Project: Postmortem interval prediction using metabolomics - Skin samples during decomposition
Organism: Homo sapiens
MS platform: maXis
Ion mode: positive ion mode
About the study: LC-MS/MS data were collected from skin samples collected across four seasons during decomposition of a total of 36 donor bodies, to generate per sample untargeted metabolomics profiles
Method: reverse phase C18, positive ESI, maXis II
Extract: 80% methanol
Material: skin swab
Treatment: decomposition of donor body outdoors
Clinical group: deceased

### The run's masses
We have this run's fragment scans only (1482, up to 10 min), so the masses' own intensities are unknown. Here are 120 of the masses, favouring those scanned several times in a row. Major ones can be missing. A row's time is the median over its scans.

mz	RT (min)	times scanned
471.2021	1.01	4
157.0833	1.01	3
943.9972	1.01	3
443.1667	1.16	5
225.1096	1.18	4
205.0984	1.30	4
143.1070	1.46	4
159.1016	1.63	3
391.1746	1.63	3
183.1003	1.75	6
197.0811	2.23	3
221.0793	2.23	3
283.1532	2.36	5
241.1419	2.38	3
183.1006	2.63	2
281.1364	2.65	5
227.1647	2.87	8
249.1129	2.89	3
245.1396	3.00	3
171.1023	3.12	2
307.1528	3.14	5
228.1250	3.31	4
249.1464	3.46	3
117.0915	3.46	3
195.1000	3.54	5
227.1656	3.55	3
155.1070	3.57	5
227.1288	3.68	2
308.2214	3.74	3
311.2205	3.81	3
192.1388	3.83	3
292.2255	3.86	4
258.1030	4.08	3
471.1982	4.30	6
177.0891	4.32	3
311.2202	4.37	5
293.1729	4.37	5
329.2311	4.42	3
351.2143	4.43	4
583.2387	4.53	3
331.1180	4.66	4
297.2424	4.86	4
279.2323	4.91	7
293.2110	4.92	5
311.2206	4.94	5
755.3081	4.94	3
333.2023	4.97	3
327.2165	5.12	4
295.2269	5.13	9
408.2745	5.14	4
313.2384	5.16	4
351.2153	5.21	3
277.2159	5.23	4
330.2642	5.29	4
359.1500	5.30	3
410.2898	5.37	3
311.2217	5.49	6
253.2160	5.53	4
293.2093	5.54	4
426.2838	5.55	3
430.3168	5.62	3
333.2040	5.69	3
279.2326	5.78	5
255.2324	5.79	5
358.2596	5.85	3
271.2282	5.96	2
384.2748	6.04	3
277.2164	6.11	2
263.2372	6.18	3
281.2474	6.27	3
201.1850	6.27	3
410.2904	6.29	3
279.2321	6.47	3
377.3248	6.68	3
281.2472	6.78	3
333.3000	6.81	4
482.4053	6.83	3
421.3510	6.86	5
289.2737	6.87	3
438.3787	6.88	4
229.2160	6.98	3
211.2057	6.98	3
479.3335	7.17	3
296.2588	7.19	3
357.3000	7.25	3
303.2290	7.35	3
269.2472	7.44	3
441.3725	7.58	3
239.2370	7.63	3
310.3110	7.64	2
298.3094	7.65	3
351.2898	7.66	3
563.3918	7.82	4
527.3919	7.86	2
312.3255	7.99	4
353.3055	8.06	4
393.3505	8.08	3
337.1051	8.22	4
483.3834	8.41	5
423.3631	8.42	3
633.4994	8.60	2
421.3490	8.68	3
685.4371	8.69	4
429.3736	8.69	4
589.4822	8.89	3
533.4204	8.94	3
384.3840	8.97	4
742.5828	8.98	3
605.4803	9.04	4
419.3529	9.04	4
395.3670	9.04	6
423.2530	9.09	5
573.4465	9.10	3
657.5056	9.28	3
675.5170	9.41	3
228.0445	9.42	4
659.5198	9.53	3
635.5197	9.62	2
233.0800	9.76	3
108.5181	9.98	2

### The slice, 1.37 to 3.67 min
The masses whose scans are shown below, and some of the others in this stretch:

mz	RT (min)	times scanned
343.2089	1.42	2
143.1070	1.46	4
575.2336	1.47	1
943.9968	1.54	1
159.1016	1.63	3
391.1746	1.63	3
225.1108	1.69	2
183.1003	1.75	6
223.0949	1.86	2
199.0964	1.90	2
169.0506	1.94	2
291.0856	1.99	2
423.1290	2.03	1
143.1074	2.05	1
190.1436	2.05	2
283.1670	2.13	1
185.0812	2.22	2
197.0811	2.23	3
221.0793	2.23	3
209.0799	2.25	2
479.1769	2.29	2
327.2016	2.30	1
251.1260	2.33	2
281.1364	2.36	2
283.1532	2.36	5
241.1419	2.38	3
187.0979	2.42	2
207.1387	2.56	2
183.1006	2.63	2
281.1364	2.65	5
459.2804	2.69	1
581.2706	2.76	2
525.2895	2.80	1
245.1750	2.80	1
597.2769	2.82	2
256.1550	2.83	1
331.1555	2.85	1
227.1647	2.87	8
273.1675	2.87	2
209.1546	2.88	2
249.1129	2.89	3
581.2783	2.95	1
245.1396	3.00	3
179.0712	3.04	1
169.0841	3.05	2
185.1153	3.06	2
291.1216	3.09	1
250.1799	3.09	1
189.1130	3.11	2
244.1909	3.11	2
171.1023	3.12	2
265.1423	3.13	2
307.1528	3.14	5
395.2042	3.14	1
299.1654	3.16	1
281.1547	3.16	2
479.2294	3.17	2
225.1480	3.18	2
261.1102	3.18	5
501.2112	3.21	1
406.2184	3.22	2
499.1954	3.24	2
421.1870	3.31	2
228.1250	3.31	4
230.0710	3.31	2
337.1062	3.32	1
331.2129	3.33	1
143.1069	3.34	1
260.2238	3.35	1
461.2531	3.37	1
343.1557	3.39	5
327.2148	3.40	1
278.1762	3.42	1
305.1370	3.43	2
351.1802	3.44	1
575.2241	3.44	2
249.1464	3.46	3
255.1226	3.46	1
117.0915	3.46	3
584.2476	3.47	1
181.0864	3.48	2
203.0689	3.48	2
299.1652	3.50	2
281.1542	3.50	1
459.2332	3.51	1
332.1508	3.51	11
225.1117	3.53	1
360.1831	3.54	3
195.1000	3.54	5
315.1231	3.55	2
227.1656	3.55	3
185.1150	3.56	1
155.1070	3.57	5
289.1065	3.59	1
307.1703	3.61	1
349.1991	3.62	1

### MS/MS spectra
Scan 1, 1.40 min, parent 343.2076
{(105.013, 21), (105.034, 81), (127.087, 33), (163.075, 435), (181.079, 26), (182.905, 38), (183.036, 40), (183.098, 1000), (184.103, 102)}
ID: The ion is C16H32NaO6+.

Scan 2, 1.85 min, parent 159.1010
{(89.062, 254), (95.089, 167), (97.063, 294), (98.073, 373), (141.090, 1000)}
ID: Likely formula C8H14O3 ([M+H]+, ion C8H15O3+).
Candidates for C8H14O3 [M+H]+, with the chance of each:
  3-Oxooctanoic acid, CCCCCC(=O)CC(=O)O 0.07
  cyclopropyl(1,4-dioxan-2-yl)methanol, OC(C1CC1)C1COCCO1 0.04
  none of these 0.89

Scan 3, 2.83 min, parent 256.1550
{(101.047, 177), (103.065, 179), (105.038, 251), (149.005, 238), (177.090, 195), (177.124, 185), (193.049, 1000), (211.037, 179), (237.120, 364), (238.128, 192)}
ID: No annotation.

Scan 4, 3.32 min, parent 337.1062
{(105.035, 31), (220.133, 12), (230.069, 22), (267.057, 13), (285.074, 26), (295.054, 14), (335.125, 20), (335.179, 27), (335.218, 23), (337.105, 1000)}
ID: Best ion formula, uncertain: C18H18NaO5+. A better scan would help confirm this.

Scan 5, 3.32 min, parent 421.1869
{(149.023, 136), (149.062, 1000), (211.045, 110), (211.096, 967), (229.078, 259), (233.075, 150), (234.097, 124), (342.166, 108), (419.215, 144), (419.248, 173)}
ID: Best ion formula, uncertain: C22H29O8+. Another ion of the same compound would help confirm this.

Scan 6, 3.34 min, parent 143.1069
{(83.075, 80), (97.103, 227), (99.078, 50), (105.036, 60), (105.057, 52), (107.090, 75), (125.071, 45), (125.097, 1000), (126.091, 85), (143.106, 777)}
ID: Losses from the precursor: H2O to 125.097. Likely formula C8H14O2 ([M+H]+, ion C8H15O2+). A better scan would help confirm this.
Candidates for C8H14O2 [M+H]+, with the chance of each:
  CCCC1CCCC(=O)O1 0.16
  gamma-Octanolactone, CCCCC1CCC(=O)O1 0.12
  3,6,6-trimethyloxan-2-one, CC1CCC(C)(C)OC1=O 0.03
  none of these 0.69

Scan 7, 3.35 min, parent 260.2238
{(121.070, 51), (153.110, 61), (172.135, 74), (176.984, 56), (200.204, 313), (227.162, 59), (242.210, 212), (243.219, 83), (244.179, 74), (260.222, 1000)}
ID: Losses from the precursor: C2H4O2 to 200.204. Best ion formula, uncertain: C14H30NO3+. A better scan would help confirm this.

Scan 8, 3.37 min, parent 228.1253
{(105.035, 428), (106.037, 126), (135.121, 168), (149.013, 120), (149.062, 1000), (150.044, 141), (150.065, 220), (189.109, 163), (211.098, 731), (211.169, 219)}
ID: Losses from the precursor: NH3 to 211.098.

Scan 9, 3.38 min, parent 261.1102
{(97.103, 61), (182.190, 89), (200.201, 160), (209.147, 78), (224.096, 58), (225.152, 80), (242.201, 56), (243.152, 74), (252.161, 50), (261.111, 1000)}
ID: Best ion formula, uncertain: C13H18NaO4+. Another ion of the same compound would help confirm this.

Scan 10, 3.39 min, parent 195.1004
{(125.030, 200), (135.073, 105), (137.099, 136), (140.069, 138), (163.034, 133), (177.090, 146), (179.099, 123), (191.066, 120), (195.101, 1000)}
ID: Losses from the precursor: H2O to 177.090. The ion is C9H16NaO3+. Another ion of the same compound would help confirm this.

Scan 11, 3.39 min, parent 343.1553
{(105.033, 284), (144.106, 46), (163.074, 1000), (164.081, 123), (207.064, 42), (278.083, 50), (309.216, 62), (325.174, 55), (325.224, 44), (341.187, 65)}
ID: Tentatively Di(propylene glycol) dibenzoate, CC(COCC(C)OC(=O)c1ccccc1)OC(=O)c1ccccc1 (C20H22O5, [M+H]+).
Candidates for C20H22O5 [M+H]+, with the chance of each:
  Di(propylene glycol) dibenzoate, CC(COCC(C)OC(=O)c1ccccc1)OC(=O)c1ccccc1 0.52
  2-(2-benzoyloxypropoxy)propyl benzoate, CC(COC(=O)c1ccccc1)OCC(C)OC(=O)c1ccccc1 0.08
  3-(3-benzoyloxypropoxy)propyl benzoate, O=C(OCCCOCCCOC(=O)c1ccccc1)c1ccccc1 0.05
  none of these 0.35

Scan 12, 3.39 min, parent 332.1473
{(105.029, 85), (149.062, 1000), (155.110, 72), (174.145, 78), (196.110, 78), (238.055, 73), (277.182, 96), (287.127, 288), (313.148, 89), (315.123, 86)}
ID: Losses from the precursor: CH3NO to 287.127. The ion is C18H22NO5+. A better scan would help confirm this. Some main peaks are unassigned, so the spectrum may be mixed.

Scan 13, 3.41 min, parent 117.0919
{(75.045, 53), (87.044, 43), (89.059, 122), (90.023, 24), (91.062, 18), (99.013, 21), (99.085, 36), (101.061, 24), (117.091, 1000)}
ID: Likely formula C6H12O2 ([M+H]+, ion C6H13O2+).
Candidates for C6H12O2 [M+H]+, with the chance of each:
  hexanoate, CCCCCC(=O)O 0.37
  4-Methylvaleric acid, CC(C)CCC(=O)O 0.07
  2-Methylvaleric Acid, CCCC(C)C(=O)O 0.04
  2,2-dimethylbutyric acid, CCC(C)(C)C(=O)O 0.03
  2-ethylbutyric acid, CCC(CC)C(=O)O 0.03
  none of these 0.46

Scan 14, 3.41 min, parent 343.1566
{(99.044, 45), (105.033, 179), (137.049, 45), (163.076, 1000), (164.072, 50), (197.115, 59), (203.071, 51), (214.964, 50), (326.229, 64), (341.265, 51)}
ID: Tentatively Di(propylene glycol) dibenzoate, CC(COCC(C)OC(=O)c1ccccc1)OC(=O)c1ccccc1 or a related isomer (C20H22O5, [M+H]+). A better scan would help confirm this.
Candidates for C20H22O5 [M+H]+, with the chance of each:
  Di(propylene glycol) dibenzoate, CC(COCC(C)OC(=O)c1ccccc1)OC(=O)c1ccccc1 0.42
  2-(2-benzoyloxypropoxy)propyl benzoate, CC(COC(=O)c1ccccc1)OCC(C)OC(=O)c1ccccc1 0.06
  3-(3-benzoyloxypropoxy)propyl benzoate, O=C(OCCCOCCCOC(=O)c1ccccc1)c1ccccc1 0.04
  none of these 0.48

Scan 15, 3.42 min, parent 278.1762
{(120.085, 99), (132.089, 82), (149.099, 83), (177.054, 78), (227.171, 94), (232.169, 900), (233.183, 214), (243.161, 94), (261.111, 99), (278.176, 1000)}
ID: Best ion formula, uncertain: C16H24NO3+.

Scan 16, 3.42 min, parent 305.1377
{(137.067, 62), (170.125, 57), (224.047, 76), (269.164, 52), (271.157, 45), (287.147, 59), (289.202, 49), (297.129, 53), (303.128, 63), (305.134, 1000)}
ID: Best ion formula, uncertain: C15H22NaO5+. Another ion of the same compound would help confirm this.

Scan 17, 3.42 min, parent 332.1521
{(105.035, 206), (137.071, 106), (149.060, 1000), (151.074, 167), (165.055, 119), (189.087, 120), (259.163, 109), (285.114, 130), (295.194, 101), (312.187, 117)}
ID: Best ion formula, uncertain: C18H22NO5+. A better scan would help confirm this.

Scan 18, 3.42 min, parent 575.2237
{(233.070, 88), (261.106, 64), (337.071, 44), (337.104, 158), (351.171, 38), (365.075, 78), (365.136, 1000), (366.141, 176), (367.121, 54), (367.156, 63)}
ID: Likely formula C31H36O9 ([M+Na]+, ion C31H36NaO9+). A better scan would help confirm this.

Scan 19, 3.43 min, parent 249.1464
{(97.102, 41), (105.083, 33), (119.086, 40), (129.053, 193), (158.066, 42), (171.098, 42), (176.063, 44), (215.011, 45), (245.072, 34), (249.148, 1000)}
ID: Best ion formula, uncertain: C15H21O3+. A better scan would help confirm this.

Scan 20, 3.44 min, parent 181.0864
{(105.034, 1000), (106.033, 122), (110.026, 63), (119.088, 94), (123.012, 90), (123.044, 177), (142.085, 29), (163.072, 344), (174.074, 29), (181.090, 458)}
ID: Likely formula C10H12O3 ([M+H]+, ion C10H13O3+). A better scan would help confirm this.
Candidates for C10H12O3 [M+H]+, with the chance of each:
  3-hydroxypropyl benzoate, O=C(OCCCO)c1ccccc1 0.39
  2-hydroxypropyl benzoate, CC(O)COC(=O)c1ccccc1 0.15
  none of these 0.46

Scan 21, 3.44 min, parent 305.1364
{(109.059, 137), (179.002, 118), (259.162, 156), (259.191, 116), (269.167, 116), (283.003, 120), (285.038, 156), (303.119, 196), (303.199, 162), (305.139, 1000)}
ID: Best ion formula, uncertain: C15H22NaO5+. Another ion of the same compound would help confirm this.

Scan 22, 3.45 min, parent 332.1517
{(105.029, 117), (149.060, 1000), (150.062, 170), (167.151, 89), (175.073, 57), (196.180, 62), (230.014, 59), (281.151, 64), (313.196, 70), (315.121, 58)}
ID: Best ion formula, uncertain: C18H22NO5+.

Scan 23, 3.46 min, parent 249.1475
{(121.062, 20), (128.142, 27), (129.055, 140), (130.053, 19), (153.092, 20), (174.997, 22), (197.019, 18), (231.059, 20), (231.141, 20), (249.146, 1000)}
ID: Best ion formula, uncertain: C15H21O3+. A better scan would help confirm this.

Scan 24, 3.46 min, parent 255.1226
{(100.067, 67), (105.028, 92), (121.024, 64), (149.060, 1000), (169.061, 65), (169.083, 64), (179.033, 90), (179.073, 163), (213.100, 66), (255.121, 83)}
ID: Best ion formula, uncertain: C13H19O5+. A better scan would help confirm this.

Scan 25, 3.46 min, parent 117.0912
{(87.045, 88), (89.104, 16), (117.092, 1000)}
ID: Likely formula C6H12O2 ([M+H]+, ion C6H13O2+). A better scan would help confirm this.
Candidates for C6H12O2 [M+H]+, with the chance of each:
  ethyl butanoate, CCCC(=O)OCC 0.23
  Ethyl isobutyrate, CCOC(=O)C(C)C 0.10
  1-ethoxy-1-methoxyprop-1-ene, CC=C(OC)OCC 0.07
  none of these 0.60

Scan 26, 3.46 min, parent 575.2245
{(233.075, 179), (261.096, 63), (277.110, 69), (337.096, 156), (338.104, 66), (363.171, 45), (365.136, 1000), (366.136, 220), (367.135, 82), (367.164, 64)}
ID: Likely formula C31H36O9 ([M+Na]+, ion C31H36NaO9+). A better scan would help confirm this.

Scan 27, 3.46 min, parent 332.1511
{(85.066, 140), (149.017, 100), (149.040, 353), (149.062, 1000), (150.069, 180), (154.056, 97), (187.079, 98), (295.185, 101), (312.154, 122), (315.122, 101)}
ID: The ion is C18H22NO5+. A better scan would help confirm this. Some main peaks are unassigned, so the spectrum may be mixed.

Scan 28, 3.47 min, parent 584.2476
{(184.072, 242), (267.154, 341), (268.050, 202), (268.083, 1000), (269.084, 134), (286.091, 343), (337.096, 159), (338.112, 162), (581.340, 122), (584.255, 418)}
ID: Best ion formula, uncertain: C30H35N5NaO6+.

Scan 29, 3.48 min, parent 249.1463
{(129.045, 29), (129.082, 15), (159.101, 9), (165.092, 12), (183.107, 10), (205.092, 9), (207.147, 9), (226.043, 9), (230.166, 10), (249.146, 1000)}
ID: Best ion formula, uncertain: C15H21O3+. A better scan would help confirm this.

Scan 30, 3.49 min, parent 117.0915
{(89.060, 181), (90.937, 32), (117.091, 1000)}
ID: Losses from the precursor: C2H4 to 89.060. Likely formula C6H12O2 ([M+H]+, ion C6H13O2+). A better scan would help confirm this.
Candidates for C6H12O2 [M+H]+, with the chance of each:
  Ethyl isobutyrate, CCOC(=O)C(C)C 0.21
  Methyl (R)-2-methylbutanoate, CCC(C)C(=O)OC 0.06
  Methyl pentanoate, CCCCC(=O)OC 0.06
  CCC(C)CC(=O)O 0.06
  Butyl acetate, CCCCOC(C)=O 0.04
  none of these 0.57

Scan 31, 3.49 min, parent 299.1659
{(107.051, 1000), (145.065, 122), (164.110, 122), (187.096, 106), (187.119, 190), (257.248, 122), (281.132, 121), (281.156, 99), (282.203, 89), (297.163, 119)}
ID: The ion is C19H23O3+. A better scan would help confirm this.

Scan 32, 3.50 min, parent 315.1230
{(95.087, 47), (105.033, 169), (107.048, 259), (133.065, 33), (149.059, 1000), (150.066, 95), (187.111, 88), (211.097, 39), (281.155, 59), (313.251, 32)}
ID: Likely Diethylene glycol dibenzoate, O=C(OCCOCCOC(=O)c1ccccc1)c1ccccc1 (C18H18O5, [M+H]+). Class: Benzene and substituted derivatives.
Candidates for C18H18O5 [M+H]+, with the chance of each:
  Diethylene glycol dibenzoate, O=C(OCCOCCOC(=O)c1ccccc1)c1ccccc1 0.87
  none of these 0.13

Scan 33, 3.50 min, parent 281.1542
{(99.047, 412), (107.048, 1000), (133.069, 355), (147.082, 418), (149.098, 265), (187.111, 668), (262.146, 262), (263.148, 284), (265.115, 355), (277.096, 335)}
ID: Tentative formulas, best first: C19H21O2+, score 0.08.

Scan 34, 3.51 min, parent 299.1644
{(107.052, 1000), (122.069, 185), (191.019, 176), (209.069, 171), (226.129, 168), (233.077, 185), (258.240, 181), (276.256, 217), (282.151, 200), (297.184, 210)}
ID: Best ion formula, uncertain: C19H23O3+. A better scan would help confirm this. Some main peaks are unassigned, so the spectrum may be mixed.

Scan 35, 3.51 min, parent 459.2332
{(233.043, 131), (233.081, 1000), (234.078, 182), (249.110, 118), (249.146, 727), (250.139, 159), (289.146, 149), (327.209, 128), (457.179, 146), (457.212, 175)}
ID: Best ion formula, uncertain: C26H35O7+. A better scan would help confirm this.

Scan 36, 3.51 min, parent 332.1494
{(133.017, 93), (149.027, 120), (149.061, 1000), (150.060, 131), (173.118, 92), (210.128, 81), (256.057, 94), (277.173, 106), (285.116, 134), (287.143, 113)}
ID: Best ion formula, uncertain: C18H22NO5+.

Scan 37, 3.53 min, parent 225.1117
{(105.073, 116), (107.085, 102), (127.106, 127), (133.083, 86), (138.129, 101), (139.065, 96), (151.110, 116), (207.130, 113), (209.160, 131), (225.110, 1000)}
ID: Best ion formula, uncertain: C12H17O4+.

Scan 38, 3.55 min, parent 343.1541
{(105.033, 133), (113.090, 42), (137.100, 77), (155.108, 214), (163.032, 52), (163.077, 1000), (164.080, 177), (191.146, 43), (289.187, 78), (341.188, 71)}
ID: Tentatively Di(propylene glycol) dibenzoate, CC(COCC(C)OC(=O)c1ccccc1)OC(=O)c1ccccc1 (C20H22O5, [M+H]+).
Candidates for C20H22O5 [M+H]+, with the chance of each:
  Di(propylene glycol) dibenzoate, CC(COCC(C)OC(=O)c1ccccc1)OC(=O)c1ccccc1 0.60
  2-(2-benzoyloxypropoxy)propyl benzoate, CC(COC(=O)c1ccccc1)OCC(C)OC(=O)c1ccccc1 0.03
  none of these 0.37

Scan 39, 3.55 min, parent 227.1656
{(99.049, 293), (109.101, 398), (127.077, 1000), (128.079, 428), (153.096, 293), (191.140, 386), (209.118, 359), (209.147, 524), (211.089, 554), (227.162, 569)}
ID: Best ion formula, uncertain: C13H23O3+. A better scan would help confirm this. Some main peaks are unassigned, so the spectrum may be mixed.

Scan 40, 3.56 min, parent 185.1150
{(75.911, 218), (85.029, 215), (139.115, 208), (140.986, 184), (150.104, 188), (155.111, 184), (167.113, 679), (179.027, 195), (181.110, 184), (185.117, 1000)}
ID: The ion is C10H17O3+. A better scan would help confirm this.

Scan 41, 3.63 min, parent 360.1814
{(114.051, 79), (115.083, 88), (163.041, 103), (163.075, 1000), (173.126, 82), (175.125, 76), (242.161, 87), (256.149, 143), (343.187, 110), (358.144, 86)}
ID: Best ion formula, uncertain: C20H26NO5+. A better scan would help confirm this.

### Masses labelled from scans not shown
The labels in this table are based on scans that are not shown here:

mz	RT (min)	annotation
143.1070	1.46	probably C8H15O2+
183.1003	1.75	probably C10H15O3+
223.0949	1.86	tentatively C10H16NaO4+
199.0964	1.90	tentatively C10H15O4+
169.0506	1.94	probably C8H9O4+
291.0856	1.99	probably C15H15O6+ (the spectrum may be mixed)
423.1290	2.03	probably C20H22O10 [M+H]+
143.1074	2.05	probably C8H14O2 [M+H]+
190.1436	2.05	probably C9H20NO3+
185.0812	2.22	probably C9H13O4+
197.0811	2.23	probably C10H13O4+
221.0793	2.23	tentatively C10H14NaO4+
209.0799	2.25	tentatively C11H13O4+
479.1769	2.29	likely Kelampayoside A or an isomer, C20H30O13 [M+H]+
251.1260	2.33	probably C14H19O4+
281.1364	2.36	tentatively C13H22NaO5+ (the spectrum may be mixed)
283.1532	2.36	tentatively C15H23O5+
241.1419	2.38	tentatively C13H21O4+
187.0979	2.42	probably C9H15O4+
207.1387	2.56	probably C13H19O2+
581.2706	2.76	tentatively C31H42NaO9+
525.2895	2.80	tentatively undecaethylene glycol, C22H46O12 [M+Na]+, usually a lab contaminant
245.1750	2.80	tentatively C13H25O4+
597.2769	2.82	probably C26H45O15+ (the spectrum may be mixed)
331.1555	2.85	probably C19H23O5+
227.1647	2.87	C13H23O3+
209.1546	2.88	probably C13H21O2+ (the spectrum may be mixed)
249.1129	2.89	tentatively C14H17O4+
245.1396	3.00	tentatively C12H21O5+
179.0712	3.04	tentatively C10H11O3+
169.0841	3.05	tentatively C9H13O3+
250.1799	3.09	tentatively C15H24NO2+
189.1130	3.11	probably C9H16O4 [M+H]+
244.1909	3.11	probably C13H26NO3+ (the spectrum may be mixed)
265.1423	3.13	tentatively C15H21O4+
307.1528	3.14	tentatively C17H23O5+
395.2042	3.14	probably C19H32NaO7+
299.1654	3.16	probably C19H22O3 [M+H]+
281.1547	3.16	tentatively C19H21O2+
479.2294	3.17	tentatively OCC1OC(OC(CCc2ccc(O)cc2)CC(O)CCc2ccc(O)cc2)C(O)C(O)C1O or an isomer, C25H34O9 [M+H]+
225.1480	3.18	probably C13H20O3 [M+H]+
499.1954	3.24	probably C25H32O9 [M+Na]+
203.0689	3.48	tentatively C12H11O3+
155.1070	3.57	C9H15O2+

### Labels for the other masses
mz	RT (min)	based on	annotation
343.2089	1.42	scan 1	C16H32NaO6+
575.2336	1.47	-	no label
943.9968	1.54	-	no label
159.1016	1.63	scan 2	probably C8H14O3 [M+H]+
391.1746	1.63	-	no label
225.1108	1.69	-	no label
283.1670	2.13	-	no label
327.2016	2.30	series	probably a PEG-type polymer or detergent, one of a series with steps of C2H4O
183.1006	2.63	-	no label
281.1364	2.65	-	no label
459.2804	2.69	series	probably a PEG-type polymer or detergent, one of a series with steps of C2H4O
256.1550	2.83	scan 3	no label
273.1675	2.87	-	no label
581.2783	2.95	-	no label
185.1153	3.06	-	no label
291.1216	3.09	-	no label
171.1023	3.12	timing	probably [M+H-H2O]+ of the molecule that gives 189.1130 (C9H16O4)
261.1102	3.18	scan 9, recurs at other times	tentatively C13H18NaO4+ (perhaps background, or a peak's tail)
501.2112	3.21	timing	probably [M+Na]+ of the molecule that gives 479.2294 (C25H34O9)
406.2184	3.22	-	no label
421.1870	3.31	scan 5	tentatively C22H29O8+
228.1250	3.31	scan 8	no label
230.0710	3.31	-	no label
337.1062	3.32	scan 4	tentatively C18H18NaO5+
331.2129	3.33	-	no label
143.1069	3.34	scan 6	probably C8H14O2 [M+H]+
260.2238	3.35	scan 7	tentatively C14H30NO3+
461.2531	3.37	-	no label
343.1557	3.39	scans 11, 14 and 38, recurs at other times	tentatively Di(propylene glycol) dibenzoate, C20H22O5 [M+H]+, usually a lab contaminant (perhaps background, or a peak's tail)
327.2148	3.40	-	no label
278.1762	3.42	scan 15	tentatively C16H24NO3+
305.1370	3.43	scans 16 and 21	tentatively C15H22NaO5+
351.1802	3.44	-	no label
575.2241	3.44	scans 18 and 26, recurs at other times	probably C31H36O9 [M+Na]+ (perhaps background, or a peak's tail)
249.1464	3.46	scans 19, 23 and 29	tentatively C15H21O3+
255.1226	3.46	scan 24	tentatively C13H19O5+
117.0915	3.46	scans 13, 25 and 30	probably C6H12O2 [M+H]+
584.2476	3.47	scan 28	tentatively C30H35N5NaO6+
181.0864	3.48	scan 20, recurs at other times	probably C10H12O3 [M+H]+ (perhaps background, or a peak's tail)
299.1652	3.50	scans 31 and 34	probably C19H23O3+
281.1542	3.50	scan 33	no label
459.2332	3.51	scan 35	tentatively C26H35O7+
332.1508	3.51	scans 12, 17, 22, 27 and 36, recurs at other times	probably C18H22NO5+ (the spectrum may be mixed) (perhaps background, or a peak's tail)
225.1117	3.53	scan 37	tentatively C12H17O4+
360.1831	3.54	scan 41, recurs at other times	tentatively C20H26NO5+ (perhaps background, or a peak's tail)
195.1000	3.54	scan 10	probably C9H16NaO3+
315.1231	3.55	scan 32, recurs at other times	likely Diethylene glycol dibenzoate, C18H18O5 [M+H]+, usually a lab contaminant (perhaps background, or a peak's tail)
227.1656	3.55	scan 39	tentatively C13H23O3+ (the spectrum may be mixed)
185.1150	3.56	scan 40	probably C10H17O3+
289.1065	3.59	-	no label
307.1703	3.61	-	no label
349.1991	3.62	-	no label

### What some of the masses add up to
- At 3.11 min, 2 masses probably come from one molecule, C9H16O4: 189.1130 [M+H]+ and 171.1023 [M+H-H2O]+.
- At 3.17 min, 2 masses probably come from one molecule, tentatively OCC1OC(OC(CCc2ccc(O)cc2)CC(O)CCc2ccc(O)cc2)C(O)C(O)C1O or an isomer (C25H34O9): 479.2294 [M+H]+ and 501.2112 [M+Na]+.